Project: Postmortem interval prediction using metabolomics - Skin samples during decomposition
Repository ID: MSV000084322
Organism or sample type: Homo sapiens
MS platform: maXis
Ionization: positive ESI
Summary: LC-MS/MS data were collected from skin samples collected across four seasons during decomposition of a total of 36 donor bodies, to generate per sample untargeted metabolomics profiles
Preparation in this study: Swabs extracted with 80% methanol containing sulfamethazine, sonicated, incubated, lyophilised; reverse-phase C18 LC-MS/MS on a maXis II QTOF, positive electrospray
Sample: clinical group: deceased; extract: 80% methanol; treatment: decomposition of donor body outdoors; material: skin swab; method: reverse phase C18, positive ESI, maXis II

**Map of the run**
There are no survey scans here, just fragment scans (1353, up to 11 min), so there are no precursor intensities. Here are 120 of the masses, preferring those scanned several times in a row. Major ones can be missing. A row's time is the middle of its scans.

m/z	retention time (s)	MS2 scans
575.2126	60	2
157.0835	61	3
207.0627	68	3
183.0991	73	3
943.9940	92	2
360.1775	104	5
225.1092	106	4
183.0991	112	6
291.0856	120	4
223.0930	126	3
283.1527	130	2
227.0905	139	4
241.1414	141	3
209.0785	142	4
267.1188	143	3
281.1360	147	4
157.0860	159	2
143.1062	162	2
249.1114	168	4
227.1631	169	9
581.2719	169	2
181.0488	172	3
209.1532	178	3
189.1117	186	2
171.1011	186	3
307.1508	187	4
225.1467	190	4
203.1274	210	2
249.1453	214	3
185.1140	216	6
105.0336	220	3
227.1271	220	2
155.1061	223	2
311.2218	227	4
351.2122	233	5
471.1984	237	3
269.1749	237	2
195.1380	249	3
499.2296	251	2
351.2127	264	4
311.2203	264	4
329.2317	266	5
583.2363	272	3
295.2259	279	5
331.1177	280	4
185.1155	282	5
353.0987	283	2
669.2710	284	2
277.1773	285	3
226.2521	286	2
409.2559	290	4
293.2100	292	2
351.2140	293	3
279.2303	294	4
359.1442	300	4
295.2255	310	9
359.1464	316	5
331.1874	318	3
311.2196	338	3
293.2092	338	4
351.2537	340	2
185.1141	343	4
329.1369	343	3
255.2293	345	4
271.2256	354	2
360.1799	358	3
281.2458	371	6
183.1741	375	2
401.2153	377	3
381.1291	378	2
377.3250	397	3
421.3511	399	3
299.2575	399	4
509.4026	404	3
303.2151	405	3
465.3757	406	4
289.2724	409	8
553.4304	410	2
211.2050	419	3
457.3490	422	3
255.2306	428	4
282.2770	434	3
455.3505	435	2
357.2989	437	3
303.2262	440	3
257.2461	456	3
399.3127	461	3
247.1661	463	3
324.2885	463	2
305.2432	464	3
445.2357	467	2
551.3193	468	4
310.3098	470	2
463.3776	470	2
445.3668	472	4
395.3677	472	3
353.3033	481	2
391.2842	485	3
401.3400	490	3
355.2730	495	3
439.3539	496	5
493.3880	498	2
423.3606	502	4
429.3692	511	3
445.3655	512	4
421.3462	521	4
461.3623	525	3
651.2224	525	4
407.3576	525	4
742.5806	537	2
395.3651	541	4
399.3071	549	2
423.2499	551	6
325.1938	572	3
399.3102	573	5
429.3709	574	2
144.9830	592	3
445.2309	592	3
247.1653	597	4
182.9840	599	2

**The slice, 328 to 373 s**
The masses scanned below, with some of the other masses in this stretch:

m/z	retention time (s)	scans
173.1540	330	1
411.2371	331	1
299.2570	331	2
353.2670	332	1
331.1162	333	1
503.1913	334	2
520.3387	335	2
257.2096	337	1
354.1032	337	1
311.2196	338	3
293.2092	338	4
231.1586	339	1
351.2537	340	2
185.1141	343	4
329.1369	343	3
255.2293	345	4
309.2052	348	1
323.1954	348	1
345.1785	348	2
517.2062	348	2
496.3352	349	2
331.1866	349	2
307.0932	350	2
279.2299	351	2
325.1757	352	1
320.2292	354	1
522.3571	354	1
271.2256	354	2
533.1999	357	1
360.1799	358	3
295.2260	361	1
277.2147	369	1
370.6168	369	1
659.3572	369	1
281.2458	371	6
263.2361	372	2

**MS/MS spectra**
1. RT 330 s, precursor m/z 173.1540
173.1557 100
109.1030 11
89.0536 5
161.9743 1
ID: C10H21O2+; most likely C10H20O2 as [M+H]+. No structure assigned. A better scan would help confirm this.
Assigned peaks: 109.1030 C8H13+; 173.1557 C10H21O2+ (precursor)
Structure candidates for C10H20O2 [M+H]+, most likely first: Capric acid, CCCCCCCCCC(=O)O, p=0.38; Methyl nonanoate, CCCCCCCCC(=O)OC, p=0.16; 2-Methylbutyl 2-methylbutanoate, CCC(C)COC(=O)C(C)CC, p=0.03; other, p=0.43

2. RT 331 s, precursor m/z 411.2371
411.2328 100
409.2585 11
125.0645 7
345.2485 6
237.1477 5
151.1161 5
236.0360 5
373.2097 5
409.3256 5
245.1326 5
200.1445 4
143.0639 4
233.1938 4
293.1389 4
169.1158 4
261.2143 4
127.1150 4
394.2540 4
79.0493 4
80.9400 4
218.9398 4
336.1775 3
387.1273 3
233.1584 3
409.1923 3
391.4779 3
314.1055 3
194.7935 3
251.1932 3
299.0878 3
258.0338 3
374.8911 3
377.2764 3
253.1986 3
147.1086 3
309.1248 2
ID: Best ion formula, uncertain: C20H36NaO7+. This ion alone may not settle the call.

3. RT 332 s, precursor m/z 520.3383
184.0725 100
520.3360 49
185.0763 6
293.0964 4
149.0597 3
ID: C26H51NO7P+; most likely C26H50NO7P as [M+H]+. No structure assigned. Likely class: Glycerophospholipids.
Assigned peaks: 184.0725 C5H15NO4P+; 520.3360 C26H51NO7P+ (precursor)

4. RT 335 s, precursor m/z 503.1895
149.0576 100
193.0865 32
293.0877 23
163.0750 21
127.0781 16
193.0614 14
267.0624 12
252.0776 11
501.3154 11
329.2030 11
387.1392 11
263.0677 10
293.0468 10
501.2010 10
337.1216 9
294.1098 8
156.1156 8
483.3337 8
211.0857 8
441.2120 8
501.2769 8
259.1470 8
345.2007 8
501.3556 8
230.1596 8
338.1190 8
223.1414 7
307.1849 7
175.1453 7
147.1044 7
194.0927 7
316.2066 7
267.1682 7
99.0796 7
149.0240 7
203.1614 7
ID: Composition C26H31O10+; not identified further. A better scan would help confirm this. Much of the strong signal is not assigned to this ion.

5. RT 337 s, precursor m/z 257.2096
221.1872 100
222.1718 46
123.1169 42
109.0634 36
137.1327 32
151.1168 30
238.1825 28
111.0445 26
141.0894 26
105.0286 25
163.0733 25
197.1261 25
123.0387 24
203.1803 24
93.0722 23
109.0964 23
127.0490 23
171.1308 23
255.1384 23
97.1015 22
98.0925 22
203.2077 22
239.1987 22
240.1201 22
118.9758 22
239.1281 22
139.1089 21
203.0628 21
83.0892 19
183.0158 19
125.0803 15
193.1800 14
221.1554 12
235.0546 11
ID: Best ion formula, uncertain: C15H29O3+.

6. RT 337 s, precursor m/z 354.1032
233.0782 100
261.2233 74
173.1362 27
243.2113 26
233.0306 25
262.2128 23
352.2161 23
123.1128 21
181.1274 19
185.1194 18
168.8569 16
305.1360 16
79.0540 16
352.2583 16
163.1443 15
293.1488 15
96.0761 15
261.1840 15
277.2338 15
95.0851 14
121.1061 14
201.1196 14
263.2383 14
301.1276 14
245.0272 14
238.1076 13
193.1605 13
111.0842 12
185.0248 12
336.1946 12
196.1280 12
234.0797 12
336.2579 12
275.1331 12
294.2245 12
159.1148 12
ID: Best ion formula, uncertain: C18H18NaO6+. What was isolated is the M+1 isotope of that ion.

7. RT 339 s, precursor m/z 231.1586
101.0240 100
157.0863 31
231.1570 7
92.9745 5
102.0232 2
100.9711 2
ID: [M+H]+ of C12H22O4, probably Dibutyl succinate, CCCCOC(=O)CCC(=O)OCCCC. Likely class: Fatty Acyls.
Assigned peaks: 101.0240 C4H5O3+; 157.0863 C8H13O3+ from *C(=O)CCC(=O)OCCCC; 231.1570 C12H23O4+ (precursor)
Structure candidates for C12H22O4 [M+H]+, most likely first: Dibutyl succinate, CCCCOC(=O)CCC(=O)OCCCC, p=0.81; other, p=0.19

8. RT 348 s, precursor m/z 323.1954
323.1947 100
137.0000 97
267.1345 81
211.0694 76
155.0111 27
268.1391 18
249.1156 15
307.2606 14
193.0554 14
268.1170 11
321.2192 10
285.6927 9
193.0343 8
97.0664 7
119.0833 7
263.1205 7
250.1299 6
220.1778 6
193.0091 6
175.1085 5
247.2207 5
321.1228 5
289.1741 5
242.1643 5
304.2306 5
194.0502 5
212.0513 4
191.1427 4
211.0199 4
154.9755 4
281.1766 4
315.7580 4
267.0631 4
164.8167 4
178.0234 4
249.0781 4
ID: Tentatively butyl 3-dibutoxyphosphorylpropanoate, CCCCOC(=O)CCP(=O)(OCCCC)OCCCC (C15H31O5P, [M+H]+). Likely class: Organic phosphonic acids and derivatives. A better scan would help confirm this.
Assigned peaks: 97.0664 C6H9O+; 137.0000 C3H6O4P+; 191.1427 C13H19O+; 267.1345 C11H24O5P+; 323.1947 C15H32O5P+ (precursor)
Structure candidates for C15H31O5P [M+H]+, most likely first: butyl 3-dibutoxyphosphorylpropanoate, CCCCOC(=O)CCP(=O)(OCCCC)OCCCC, p=0.65; other, p=0.35

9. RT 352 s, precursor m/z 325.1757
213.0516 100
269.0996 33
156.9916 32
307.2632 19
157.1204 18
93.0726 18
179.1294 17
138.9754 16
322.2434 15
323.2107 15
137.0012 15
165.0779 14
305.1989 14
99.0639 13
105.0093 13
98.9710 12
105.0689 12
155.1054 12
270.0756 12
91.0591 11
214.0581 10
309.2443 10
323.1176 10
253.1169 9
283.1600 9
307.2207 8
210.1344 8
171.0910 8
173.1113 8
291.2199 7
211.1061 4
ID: Best ion formula, uncertain: C14H30O6P+. A better scan would help confirm this.

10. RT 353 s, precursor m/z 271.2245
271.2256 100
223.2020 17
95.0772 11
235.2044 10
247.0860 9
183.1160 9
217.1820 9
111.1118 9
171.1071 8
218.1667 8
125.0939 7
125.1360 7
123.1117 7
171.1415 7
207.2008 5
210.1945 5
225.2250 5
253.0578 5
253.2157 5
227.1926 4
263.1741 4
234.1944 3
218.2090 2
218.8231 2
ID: Best ion formula, uncertain: C16H31O3+. A better scan would help confirm this.

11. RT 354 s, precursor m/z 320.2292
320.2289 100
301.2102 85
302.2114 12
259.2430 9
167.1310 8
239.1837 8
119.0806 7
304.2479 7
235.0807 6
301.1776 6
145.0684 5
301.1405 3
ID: Best ion formula, uncertain: C20H31O3+. What was isolated is the M+1 isotope of that ion.

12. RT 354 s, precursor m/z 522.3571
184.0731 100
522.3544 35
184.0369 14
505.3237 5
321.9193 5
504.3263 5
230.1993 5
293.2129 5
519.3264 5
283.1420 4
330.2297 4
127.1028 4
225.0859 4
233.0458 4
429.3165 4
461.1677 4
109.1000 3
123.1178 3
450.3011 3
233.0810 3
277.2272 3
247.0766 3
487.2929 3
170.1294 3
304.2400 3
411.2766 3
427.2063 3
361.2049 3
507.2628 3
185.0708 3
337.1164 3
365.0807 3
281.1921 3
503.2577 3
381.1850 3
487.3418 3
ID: Composition C26H53NO7P+; not identified further. Likely class: Glycerophospholipids. A better scan would help confirm this.
Assigned peaks: 184.0369 C4H11NO5P+; 184.0731 C5H15NO4P+; 505.3237 C26H50O7P+; 522.3544 C26H53NO7P+ (precursor)

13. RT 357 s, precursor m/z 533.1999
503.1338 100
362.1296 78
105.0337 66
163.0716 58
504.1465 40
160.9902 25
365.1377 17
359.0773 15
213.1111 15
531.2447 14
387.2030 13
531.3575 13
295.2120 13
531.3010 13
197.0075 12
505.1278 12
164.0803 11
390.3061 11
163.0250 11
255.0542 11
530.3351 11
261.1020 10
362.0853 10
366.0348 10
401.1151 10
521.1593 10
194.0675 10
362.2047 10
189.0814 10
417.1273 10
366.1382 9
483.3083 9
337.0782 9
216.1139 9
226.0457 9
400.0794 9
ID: Composition C26H26FN8O4+; not identified further. Likely class: Benzene and substituted derivatives. A better scan would help confirm this.
Assigned peaks: 189.0814 C11H10FN2+; 362.2047 C23H25FN3+; 400.0794 C19H10N7O4+

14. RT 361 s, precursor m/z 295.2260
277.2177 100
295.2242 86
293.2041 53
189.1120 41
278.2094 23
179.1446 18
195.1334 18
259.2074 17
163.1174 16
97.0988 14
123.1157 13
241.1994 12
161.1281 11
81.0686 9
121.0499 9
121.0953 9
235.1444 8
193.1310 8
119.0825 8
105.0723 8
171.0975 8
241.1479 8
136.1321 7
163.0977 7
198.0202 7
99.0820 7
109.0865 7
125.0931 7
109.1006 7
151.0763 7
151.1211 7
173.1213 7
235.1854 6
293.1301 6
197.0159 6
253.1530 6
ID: Composition C18H31O3+; not identified further.

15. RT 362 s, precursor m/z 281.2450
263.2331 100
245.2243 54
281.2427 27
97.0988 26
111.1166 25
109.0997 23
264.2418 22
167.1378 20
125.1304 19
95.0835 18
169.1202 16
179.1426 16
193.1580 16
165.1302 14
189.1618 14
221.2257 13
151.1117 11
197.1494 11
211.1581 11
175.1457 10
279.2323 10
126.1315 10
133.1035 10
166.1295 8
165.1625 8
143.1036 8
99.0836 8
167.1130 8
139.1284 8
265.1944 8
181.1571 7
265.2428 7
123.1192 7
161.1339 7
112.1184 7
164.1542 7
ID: Composition C18H33O2+; not identified further. A better scan would help confirm this.

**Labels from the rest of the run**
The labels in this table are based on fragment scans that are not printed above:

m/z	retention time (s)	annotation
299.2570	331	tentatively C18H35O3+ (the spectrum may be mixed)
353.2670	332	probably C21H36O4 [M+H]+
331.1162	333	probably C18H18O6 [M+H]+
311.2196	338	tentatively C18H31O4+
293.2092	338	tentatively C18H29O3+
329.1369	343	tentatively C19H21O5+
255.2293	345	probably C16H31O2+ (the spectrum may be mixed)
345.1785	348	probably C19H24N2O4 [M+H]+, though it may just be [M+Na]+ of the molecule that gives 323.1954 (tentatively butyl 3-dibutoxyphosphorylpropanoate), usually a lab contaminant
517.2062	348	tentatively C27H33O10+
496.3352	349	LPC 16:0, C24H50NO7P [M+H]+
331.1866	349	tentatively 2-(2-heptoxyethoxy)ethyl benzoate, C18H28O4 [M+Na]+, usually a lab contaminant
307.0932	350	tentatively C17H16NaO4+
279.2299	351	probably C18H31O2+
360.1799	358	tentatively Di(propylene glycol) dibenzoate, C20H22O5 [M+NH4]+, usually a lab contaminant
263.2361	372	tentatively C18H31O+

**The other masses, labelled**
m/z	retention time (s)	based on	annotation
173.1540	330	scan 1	probably C10H20O2 [M+H]+
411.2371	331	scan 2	tentatively C20H36NaO7+
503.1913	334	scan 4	probably C26H31O10+ (the spectrum may be mixed)
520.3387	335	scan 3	probably C26H50NO7P [M+H]+
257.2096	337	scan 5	tentatively C15H29O3+
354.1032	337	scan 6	perhaps an isotope peak of C18H18NaO6+
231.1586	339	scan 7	likely Dibutyl succinate, C12H22O4 [M+H]+, usually a lab contaminant
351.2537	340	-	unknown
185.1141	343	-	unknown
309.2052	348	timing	probably [M+H]+ of the molecule that gives 331.1866 (tentatively 2-(2-heptoxyethoxy)ethyl benzoate), usually a lab contaminant
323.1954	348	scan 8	tentatively butyl 3-dibutoxyphosphorylpropanoate, C15H31O5P [M+H]+, usually a lab contaminant
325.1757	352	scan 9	tentatively C14H30O6P+
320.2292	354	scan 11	perhaps an isotope peak of C20H31O3+
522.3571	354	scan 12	probably C26H53NO7P+
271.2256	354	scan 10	tentatively C16H31O3+
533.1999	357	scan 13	probably C26H26FN8O4+
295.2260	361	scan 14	probably C18H31O3+
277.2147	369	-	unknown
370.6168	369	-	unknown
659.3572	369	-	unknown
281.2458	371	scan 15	probably C18H33O2+

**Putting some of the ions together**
- At 349 s, 2 masses probably come from one molecule, tentatively 2-(2-heptoxyethoxy)ethyl benzoate (C18H28O4), usually a lab contaminant: 331.1866 [M+Na]+ and 309.2052 [M+H]+.